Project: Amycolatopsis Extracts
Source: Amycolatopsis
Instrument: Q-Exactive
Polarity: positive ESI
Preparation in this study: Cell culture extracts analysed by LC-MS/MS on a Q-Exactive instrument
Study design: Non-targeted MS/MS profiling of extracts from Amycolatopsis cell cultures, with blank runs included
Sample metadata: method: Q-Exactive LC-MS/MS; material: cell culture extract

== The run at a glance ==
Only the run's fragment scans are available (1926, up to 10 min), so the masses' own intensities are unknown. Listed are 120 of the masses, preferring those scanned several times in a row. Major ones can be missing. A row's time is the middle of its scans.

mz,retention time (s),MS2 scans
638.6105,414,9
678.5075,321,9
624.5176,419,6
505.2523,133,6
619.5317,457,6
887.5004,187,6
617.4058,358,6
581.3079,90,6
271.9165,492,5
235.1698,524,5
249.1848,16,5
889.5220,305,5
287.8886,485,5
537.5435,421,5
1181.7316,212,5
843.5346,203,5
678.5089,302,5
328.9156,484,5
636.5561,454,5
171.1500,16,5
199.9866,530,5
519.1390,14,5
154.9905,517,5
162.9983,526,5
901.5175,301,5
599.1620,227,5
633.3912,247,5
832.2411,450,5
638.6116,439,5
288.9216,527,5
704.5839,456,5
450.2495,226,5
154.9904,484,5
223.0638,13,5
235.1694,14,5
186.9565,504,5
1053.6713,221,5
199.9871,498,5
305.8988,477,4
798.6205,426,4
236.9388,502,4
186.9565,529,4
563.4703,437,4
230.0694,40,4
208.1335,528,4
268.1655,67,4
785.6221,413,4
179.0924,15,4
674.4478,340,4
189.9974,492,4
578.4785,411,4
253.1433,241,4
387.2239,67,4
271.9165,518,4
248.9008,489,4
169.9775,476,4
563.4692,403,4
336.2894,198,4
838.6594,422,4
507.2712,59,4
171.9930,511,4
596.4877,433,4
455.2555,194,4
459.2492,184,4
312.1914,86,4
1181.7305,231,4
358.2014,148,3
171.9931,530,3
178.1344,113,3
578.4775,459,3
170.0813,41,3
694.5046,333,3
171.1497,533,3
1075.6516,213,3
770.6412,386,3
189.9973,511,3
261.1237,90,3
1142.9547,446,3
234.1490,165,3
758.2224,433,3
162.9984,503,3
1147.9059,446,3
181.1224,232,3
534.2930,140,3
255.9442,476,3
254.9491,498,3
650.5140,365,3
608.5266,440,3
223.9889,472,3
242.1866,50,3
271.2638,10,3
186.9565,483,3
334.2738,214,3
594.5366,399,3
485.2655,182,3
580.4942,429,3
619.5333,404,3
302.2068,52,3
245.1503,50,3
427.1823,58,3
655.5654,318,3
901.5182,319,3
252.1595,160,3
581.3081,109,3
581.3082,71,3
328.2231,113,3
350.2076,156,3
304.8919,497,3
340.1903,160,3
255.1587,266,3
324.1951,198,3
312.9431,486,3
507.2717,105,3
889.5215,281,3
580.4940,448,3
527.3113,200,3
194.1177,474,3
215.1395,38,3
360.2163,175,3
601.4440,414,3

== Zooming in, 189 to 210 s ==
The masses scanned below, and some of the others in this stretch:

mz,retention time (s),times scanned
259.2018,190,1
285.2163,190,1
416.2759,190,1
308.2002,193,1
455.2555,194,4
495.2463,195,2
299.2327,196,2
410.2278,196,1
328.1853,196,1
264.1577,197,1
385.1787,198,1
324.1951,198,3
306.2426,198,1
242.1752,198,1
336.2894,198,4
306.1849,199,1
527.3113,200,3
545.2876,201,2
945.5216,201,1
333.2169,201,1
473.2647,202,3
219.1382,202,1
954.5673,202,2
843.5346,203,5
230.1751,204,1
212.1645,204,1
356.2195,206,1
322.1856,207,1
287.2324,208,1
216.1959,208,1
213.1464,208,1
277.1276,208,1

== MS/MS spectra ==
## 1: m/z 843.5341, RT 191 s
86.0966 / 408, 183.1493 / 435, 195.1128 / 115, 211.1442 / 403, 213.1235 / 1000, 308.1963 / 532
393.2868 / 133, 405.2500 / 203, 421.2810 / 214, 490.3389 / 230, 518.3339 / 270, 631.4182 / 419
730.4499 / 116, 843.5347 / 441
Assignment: Tentative composition C43H71N8O9+. (p = 0.51).
Annotated peaks:
86.0966 C5H12N+
183.1493 C10H19N2O+
195.1128 C10H15N2O2+
211.1442 C11H19N2O2+
213.1235 C10H17N2O3+
308.1963 C16H26N3O3+
730.4499 C37H60N7O8+
843.5347 C43H71N8O9+ (precursor)

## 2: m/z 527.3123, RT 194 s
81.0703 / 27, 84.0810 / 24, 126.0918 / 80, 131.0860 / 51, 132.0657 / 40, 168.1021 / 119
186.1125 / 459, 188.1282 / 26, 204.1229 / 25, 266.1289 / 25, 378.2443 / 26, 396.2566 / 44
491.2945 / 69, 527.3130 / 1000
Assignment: Ion formula C30H43N2O6+; adduct and structure open. (p = 0.94).
Annotated peaks:
81.0703 C6H9+
84.0810 C5H10N+
126.0918 C7H12NO+
131.0860 C10H11+
132.0657 C5H10NO3+
168.1021 C9H14NO2+
186.1125 C9H16NO3+
188.1282 C9H18NO3+
204.1229 C9H18NO4+
378.2443 C25H32NO2+
527.3130 C30H43N2O6+ (precursor)

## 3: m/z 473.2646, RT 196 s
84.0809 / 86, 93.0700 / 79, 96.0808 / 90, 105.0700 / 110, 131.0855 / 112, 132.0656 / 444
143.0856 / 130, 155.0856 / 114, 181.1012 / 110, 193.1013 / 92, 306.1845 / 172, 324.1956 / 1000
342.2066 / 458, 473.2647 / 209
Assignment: C26H37N2O6+; most likely C26H36N2O6 as [M+H]+. No structure assigned. (p = 0.81). Likely class: Organooxygen compounds.
Ranked candidates for C26H36N2O6 [M+H]+:
Macrotermycin A, CC1C=CC=CC=CC=CC=CC(OC2OCC(O)C(O)C2N)C(C)(O)C=CC=CC(=O)NC1, p=0.10
Macrotermycin B, CC1C=CC=CC2C=CC3C=CC(OC4OCC(O)C(O)C4N)C4(C)OC(CC(=O)NC1)C2C34, p=0.08
none of these, p=0.82
Annotated peaks:
84.0809 C5H10N+
93.0700 C7H9+
96.0808 C6H10N+
105.0700 C8H9+
131.0855 C10H11+
132.0656 C5H10NO3+
143.0856 C11H11+
155.0856 C12H11+
181.1012 C14H13+
193.1013 C15H13+
306.1845 C21H24NO+
324.1956 C21H26NO2+
342.2066 C21H28NO3+
473.2647 C26H37N2O6+ (precursor)

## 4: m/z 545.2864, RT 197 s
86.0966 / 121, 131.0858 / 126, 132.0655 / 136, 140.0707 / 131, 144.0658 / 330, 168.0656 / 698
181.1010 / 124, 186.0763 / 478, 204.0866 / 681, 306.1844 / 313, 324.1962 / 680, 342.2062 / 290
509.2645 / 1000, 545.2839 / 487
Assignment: Ion formula C29H41N2O8+; adduct and structure open. (p = 0.90). Likely class: Organooxygen compounds.
Annotated peaks:
86.0966 C5H12N+
131.0858 C10H11+
132.0655 C5H10NO3+
140.0707 C7H10NO2+
144.0658 C6H10NO3+
168.0656 C8H10NO3+
181.1010 C14H13+
186.0763 C8H12NO4+
204.0866 C8H14NO5+
306.1844 C21H24NO+
324.1962 C21H26NO2+
342.2062 C21H28NO3+
509.2645 C29H37N2O6+
545.2839 C29H41N2O8+ (precursor)

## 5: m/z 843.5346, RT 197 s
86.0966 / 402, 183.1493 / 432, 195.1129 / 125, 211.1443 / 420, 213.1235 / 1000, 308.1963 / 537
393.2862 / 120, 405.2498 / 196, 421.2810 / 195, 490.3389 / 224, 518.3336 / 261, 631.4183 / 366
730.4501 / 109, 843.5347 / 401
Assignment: Tentative composition C43H71N8O9+. (p = 0.51).
Annotated peaks:
86.0966 C5H12N+
183.1493 C10H19N2O+
195.1129 C10H15N2O2+
211.1443 C11H19N2O2+
213.1235 C10H17N2O3+
308.1963 C16H26N3O3+
730.4501 C37H60N7O8+
843.5347 C43H71N8O9+ (precursor)

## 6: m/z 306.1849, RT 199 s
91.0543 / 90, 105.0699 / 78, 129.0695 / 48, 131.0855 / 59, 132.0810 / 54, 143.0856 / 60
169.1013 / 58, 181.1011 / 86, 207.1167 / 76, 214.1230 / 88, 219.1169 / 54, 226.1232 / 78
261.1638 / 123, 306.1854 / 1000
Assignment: Tentative composition C21H24NO+. Possibly formed in the source. (p = 0.73).
Annotated peaks:
91.0543 C7H7+
105.0699 C8H9+
129.0695 C10H9+
131.0855 C10H11+
132.0810 C9H10N+
143.0856 C11H11+
169.1013 C13H13+
181.1011 C14H13+
207.1167 C16H15+
214.1230 C14H16NO+
219.1169 C17H15+
226.1232 C15H16NO+
261.1638 C20H21+
306.1854 C21H24NO+ (precursor)

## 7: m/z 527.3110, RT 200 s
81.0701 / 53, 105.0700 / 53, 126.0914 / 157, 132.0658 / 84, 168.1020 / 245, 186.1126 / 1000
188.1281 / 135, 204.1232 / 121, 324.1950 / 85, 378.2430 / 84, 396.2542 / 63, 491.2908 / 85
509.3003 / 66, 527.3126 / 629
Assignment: Ion formula C30H43N2O6+; adduct and structure open. (p = 0.94).
Annotated peaks:
81.0701 C6H9+
105.0700 C8H9+
126.0914 C7H12NO+
132.0658 C5H10NO3+
168.1020 C9H14NO2+
186.1126 C9H16NO3+
188.1281 C9H18NO3+
204.1232 C9H18NO4+
324.1950 C21H26NO2+
378.2430 C25H32NO2+
396.2542 C25H34NO3+
491.2908 C30H39N2O4+
509.3003 C30H41N2O5+
527.3126 C30H43N2O6+ (precursor)

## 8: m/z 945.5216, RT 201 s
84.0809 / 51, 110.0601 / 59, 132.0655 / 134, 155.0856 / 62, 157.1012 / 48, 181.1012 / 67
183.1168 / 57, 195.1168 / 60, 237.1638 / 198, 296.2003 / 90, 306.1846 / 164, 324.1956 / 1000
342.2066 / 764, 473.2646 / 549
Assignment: C52H73N4O12+; most likely C26H36N2O6 as [2M+H]+. No structure assigned. Another ion of the same compound would help confirm this. (p = 0.71).
Annotated peaks:
84.0809 C5H10N+
110.0601 C6H8NO+
132.0655 C5H10NO3+
155.0856 C12H11+
157.1012 C12H13+
181.1012 C14H13+
183.1168 C14H15+
195.1168 C15H15+
237.1638 C18H21+
296.2003 C20H26NO+
306.1846 C21H24NO+
324.1956 C21H26NO2+
342.2066 C21H28NO3+
473.2646 C26H37N2O6+

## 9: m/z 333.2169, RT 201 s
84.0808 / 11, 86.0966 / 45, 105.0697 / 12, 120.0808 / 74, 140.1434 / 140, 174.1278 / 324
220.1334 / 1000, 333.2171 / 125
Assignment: Formula candidates: C19H29N2O3+ 0.83. The first would be C19H28N2O3 as [M+H]+. Assuming C19H29N2O3+: peaks explained: 220.1334 C13H18NO2+, 174.1278 C12H16N+, 140.1434 C9H18N+, 120.0808 C8H10N+, 86.0966 C5H12N+.

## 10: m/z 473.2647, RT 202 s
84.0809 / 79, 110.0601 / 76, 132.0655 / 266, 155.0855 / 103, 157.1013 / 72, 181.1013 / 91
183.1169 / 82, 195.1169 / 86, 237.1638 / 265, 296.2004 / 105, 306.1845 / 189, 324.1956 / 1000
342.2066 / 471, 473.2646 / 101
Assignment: C26H37N2O6+; most likely C26H36N2O6 as [M+H]+. No structure assigned. (p = 0.75). Likely class: Organooxygen compounds.
Ranked candidates for C26H36N2O6 [M+H]+:
Macrotermycin A, CC1C=CC=CC=CC=CC=CC(OC2OCC(O)C(O)C2N)C(C)(O)C=CC=CC(=O)NC1, p=0.10
Macrotermycin B, CC1C=CC=CC2C=CC3C=CC(OC4OCC(O)C(O)C4N)C4(C)OC(CC(=O)NC1)C2C34, p=0.08
none of these, p=0.82
Annotated peaks:
84.0809 C5H10N+
110.0601 C6H8NO+
132.0655 C5H10NO3+
155.0855 C12H11+
157.1013 C12H13+
181.1013 C14H13+
183.1169 C14H15+
195.1169 C15H15+
237.1638 C18H21+
296.2004 C20H26NO+
306.1845 C21H24NO+
324.1956 C21H26NO2+
342.2066 C21H28NO3+
473.2646 C26H37N2O6+ (precursor)

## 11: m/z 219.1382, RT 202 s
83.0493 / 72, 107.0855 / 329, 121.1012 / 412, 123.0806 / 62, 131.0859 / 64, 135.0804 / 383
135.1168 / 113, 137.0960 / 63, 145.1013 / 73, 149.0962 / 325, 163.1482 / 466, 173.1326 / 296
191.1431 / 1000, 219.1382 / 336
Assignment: Ion formula C14H19O2+; adduct and structure open. (p = 1.00).
Annotated peaks:
83.0493 C5H7O+
107.0855 C8H11+
121.1012 C9H13+
123.0806 C8H11O+
131.0859 C10H11+
135.0804 C9H11O+
135.1168 C10H15+
137.0960 C9H13O+
145.1013 C11H13+
149.0962 C10H13O+
163.1482 C12H19+
173.1326 C13H17+
191.1431 C13H19O+
219.1382 C14H19O2+ (precursor)

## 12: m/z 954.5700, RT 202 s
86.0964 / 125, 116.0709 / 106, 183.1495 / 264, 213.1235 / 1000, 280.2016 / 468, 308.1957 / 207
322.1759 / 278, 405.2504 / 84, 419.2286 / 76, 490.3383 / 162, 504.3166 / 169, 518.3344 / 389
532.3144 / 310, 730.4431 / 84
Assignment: Fragments with one fitting formula: 116.0709 C5H10NO2+, 86.0964 C5H12N+.

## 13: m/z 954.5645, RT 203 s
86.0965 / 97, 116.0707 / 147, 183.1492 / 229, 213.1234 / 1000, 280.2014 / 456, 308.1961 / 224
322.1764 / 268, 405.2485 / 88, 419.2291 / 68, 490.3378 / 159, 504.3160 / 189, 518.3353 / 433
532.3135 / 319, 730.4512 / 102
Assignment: Fragments with one fitting formula: 116.0707 C5H10NO2+, 86.0965 C5H12N+.

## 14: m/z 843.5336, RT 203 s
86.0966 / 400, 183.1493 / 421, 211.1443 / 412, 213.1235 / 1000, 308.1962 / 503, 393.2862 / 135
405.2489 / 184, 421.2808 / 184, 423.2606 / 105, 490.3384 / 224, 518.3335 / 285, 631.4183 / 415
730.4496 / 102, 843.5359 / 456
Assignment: Tentative composition C43H71N8O9+. (p = 0.51).
Annotated peaks:
86.0966 C5H12N+
183.1493 C10H19N2O+
211.1443 C11H19N2O2+
213.1235 C10H17N2O3+
730.4496 C37H60N7O8+
843.5359 C43H71N8O9+ (precursor)

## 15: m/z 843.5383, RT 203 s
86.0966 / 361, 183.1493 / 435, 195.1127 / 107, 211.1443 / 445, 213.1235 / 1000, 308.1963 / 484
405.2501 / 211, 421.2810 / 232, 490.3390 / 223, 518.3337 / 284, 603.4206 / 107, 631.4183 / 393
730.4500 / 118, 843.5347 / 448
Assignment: Tentative composition C43H71N8O9+. (p = 0.51).
Annotated peaks:
86.0966 C5H12N+
183.1493 C10H19N2O+
195.1127 C10H15N2O2+
211.1443 C11H19N2O2+
213.1235 C10H17N2O3+
308.1963 C16H26N3O3+
730.4500 C37H60N7O8+
843.5347 C43H71N8O9+ (precursor)

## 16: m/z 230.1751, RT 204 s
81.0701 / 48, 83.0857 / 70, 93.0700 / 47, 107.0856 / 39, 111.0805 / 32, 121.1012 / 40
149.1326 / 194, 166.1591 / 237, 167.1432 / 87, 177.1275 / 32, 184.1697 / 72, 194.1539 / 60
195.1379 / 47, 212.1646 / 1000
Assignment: C12H24NO3+; most likely C12H23NO3 as [M+H]+. No structure assigned. (p = 0.98). Likely class: Fatty Acyls.
Ranked candidates for C12H23NO3 [M+H]+:
12-amino-12-oxododecanoic acid, NC(=O)CCCCCCCCCCC(=O)O (in silico), p=0.21
none of these, p=0.79
Annotated peaks:
81.0701 C6H9+
83.0857 C6H11+
93.0700 C7H9+
121.1012 C9H13+
149.1326 C11H17+
166.1591 C11H20N+
167.1432 C11H19O+
184.1697 C11H22NO+
194.1539 C12H20NO+
195.1379 C12H19O2+
212.1646 C12H22NO2+

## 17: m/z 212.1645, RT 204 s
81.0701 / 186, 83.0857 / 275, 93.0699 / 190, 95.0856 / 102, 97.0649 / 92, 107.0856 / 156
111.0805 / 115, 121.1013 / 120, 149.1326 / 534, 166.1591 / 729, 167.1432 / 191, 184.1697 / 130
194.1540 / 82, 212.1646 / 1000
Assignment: Elutes with scan 16, and the two masses fit one molecule, C12H23NO3, as [M+H]+ there and [M+H-H2O]+ here. The ion is then C12H22NO2+.
Annotated peaks:
81.0701 C6H9+
83.0857 C6H11+
93.0699 C7H9+
95.0856 C7H11+
97.0649 C6H9O+
107.0856 C8H11+
111.0805 C7H11O+
121.1013 C9H13+
149.1326 C11H17+
166.1591 C11H20N+
167.1432 C11H19O+
184.1697 C11H22NO+
194.1540 C12H20NO+
212.1646 C12H22NO2+ (precursor)

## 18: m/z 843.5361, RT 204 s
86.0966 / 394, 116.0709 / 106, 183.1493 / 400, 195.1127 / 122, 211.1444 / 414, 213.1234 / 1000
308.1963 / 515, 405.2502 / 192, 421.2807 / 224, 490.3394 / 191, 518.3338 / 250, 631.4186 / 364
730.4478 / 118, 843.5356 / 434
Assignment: Tentative composition C43H71N8O9+. (p = 0.51).
Annotated peaks:
86.0966 C5H12N+
116.0709 C5H10NO2+
183.1493 C10H19N2O+
195.1127 C10H15N2O2+
211.1444 C11H19N2O2+
213.1234 C10H17N2O3+
308.1963 C16H26N3O3+
730.4478 C37H60N7O8+
843.5356 C43H71N8O9+ (precursor)

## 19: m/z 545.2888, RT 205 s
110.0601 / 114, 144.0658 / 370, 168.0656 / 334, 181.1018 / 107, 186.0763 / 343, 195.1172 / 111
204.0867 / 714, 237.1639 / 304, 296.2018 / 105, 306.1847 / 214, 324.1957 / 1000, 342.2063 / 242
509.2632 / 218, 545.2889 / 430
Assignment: Ion formula C29H41N2O8+; adduct and structure open. (p = 0.90). Likely class: Organooxygen compounds.
Annotated peaks:
110.0601 C6H8NO+
144.0658 C6H10NO3+
168.0656 C8H10NO3+
181.1018 C14H13+
186.0763 C8H12NO4+
195.1172 C15H15+
204.0867 C8H14NO5+
237.1639 C18H21+
296.2018 C20H26NO+
306.1847 C21H24NO+
324.1957 C21H26NO2+
342.2063 C21H28NO3+
509.2632 C29H37N2O6+
545.2889 C29H41N2O8+ (precursor)

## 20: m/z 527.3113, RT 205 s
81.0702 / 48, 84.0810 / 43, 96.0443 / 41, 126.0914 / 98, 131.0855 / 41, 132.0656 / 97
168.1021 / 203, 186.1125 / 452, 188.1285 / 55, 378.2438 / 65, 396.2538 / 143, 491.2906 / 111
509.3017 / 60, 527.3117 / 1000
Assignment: Ion formula C30H43N2O6+; adduct and structure open. (p = 0.94).
Annotated peaks:
81.0702 C6H9+
84.0810 C5H10N+
96.0443 C5H6NO+
126.0914 C7H12NO+
131.0855 C10H11+
132.0656 C5H10NO3+
168.1021 C9H14NO2+
186.1125 C9H16NO3+
188.1285 C9H18NO3+
378.2438 C25H32NO2+
396.2538 C25H34NO3+
491.2906 C30H39N2O4+
509.3017 C30H41N2O5+
527.3117 C30H43N2O6+ (precursor)

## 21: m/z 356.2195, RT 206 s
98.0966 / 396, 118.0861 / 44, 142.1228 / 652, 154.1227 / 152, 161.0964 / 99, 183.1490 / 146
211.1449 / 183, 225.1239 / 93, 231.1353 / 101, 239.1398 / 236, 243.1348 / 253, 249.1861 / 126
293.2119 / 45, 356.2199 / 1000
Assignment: Fragments with one fitting formula: 118.0861 C5H12NO2+, 98.0966 C6H12N+. Formula candidates: C17H30N3O5+ 0.44.

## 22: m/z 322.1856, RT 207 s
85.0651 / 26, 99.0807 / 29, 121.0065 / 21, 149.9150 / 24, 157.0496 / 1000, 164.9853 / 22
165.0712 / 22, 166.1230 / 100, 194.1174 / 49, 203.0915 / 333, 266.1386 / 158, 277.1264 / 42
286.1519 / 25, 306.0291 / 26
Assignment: C14H28NO7+; most likely C14H24O7 as [M+NH4]+. No structure assigned. (p = 0.85).
Annotated peaks:
157.0496 C7H9O4+
166.1230 C10H16NO+
194.1174 C11H16NO2+
203.0915 C9H15O5+

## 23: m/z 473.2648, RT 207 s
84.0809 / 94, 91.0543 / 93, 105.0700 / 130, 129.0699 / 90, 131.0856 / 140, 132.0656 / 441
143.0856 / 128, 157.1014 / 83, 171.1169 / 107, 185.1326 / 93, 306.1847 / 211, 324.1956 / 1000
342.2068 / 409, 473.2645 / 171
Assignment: C26H37N2O6+; most likely C26H36N2O6 as [M+H]+. No structure assigned. (p = 0.75). Likely class: Organooxygen compounds.
Ranked candidates for C26H36N2O6 [M+H]+:
Macrotermycin A, CC1C=CC=CC=CC=CC=CC(OC2OCC(O)C(O)C2N)C(C)(O)C=CC=CC(=O)NC1, p=0.10
Macrotermycin B, CC1C=CC=CC2C=CC3C=CC(OC4OCC(O)C(O)C4N)C4(C)OC(CC(=O)NC1)C2C34, p=0.08
none of these, p=0.82
Annotated peaks:
84.0809 C5H10N+
91.0543 C7H7+
105.0700 C8H9+
129.0699 C10H9+
131.0856 C10H11+
132.0656 C5H10NO3+
143.0856 C11H11+
157.1014 C12H13+
171.1169 C13H15+
185.1326 C14H17+
306.1847 C21H24NO+
324.1956 C21H26NO2+
342.2068 C21H28NO3+
473.2645 C26H37N2O6+ (precursor)

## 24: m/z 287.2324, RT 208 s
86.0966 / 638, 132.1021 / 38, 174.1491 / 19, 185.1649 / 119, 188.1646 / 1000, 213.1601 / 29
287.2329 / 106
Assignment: C15H31N2O3+; most likely C15H30N2O3 as [M+H]+. No structure assigned. (p = 0.99). Likely class: Carboxylic acids and derivatives.
Annotated peaks:
86.0966 C5H12N+
185.1649 C10H21N2O+
188.1646 C10H22NO2+
287.2329 C15H31N2O3+ (precursor)

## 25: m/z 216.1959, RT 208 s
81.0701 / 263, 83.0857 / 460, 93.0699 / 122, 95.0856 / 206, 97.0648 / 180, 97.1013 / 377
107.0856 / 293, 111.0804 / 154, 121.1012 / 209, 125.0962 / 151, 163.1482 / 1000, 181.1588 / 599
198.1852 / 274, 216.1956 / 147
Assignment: Ion formula C12H26NO2+; adduct and structure open. (p = 1.00).
Annotated peaks:
81.0701 C6H9+
83.0857 C6H11+
93.0699 C7H9+
95.0856 C7H11+
97.0648 C6H9O+
97.1013 C7H13+
107.0856 C8H11+
111.0804 C7H11O+
121.1012 C9H13+
163.1482 C12H19+
181.1588 C12H21O+
198.1852 C12H24NO+
216.1956 C12H26NO2+ (precursor)

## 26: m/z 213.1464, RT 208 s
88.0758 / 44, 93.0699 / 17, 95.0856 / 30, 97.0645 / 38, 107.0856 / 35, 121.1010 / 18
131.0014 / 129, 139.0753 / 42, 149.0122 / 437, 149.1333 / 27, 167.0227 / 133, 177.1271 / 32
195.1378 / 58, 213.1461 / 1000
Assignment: No confident match or formula.

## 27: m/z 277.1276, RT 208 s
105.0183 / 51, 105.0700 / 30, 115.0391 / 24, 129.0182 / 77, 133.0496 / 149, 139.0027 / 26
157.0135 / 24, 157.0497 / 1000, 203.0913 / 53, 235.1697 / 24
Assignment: Triethyl citrate, C12H20O7, [M+H]+, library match (level 2). SMILES CCOC(=O)CC(O)(CC(=O)OCC)C(=O)OCC. Belongs to Carboxylic acids and derivatives.
Annotated peaks:
105.0183 C3H5O4+
115.0391 C5H7O3+
129.0182 C5H5O4+
133.0496 C5H9O4+
157.0497 C7H9O4+
203.0913 C9H15O5+

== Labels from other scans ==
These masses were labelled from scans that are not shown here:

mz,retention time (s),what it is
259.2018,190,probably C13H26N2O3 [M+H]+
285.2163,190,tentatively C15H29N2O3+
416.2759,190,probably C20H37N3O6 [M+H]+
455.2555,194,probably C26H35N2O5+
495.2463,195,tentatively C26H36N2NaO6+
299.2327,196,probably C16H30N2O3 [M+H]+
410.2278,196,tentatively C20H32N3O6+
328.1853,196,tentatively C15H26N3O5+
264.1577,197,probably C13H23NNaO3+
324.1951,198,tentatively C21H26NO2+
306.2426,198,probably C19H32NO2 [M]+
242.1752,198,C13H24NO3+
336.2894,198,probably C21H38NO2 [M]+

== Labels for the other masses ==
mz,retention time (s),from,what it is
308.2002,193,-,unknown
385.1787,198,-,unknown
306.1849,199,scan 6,tentatively C21H24NO+
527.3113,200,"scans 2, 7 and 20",C30H43N2O6+
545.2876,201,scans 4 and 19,C29H41N2O8+
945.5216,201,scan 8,probably C26H36N2O6 [2M+H]+
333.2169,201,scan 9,unknown
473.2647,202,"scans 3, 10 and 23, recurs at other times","probably C26H36N2O6 [M+H]+ (perhaps background, or a peak's tail)"
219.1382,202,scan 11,C14H19O2+
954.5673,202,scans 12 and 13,unknown
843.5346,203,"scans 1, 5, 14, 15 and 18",tentatively C43H71N8O9+
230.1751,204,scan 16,probably C12H23NO3 [M+H]+
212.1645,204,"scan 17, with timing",probably [M+H-H2O]+ of the molecule that gives 230.1751 (C12H23NO3)
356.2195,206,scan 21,unknown
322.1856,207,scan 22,probably C14H24O7 [M+NH4]+
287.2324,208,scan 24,probably C15H30N2O3 [M+H]+
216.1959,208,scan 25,C12H26NO2+
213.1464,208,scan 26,unknown
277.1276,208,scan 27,"putatively Triethyl citrate, C12H20O7 [M+H]+, usually a lab contaminant"

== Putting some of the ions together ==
- At 204 s, 2 masses probably come from one molecule, C12H23NO3: 230.1751 [M+H]+ and 212.1645 [M+H-H2O]+.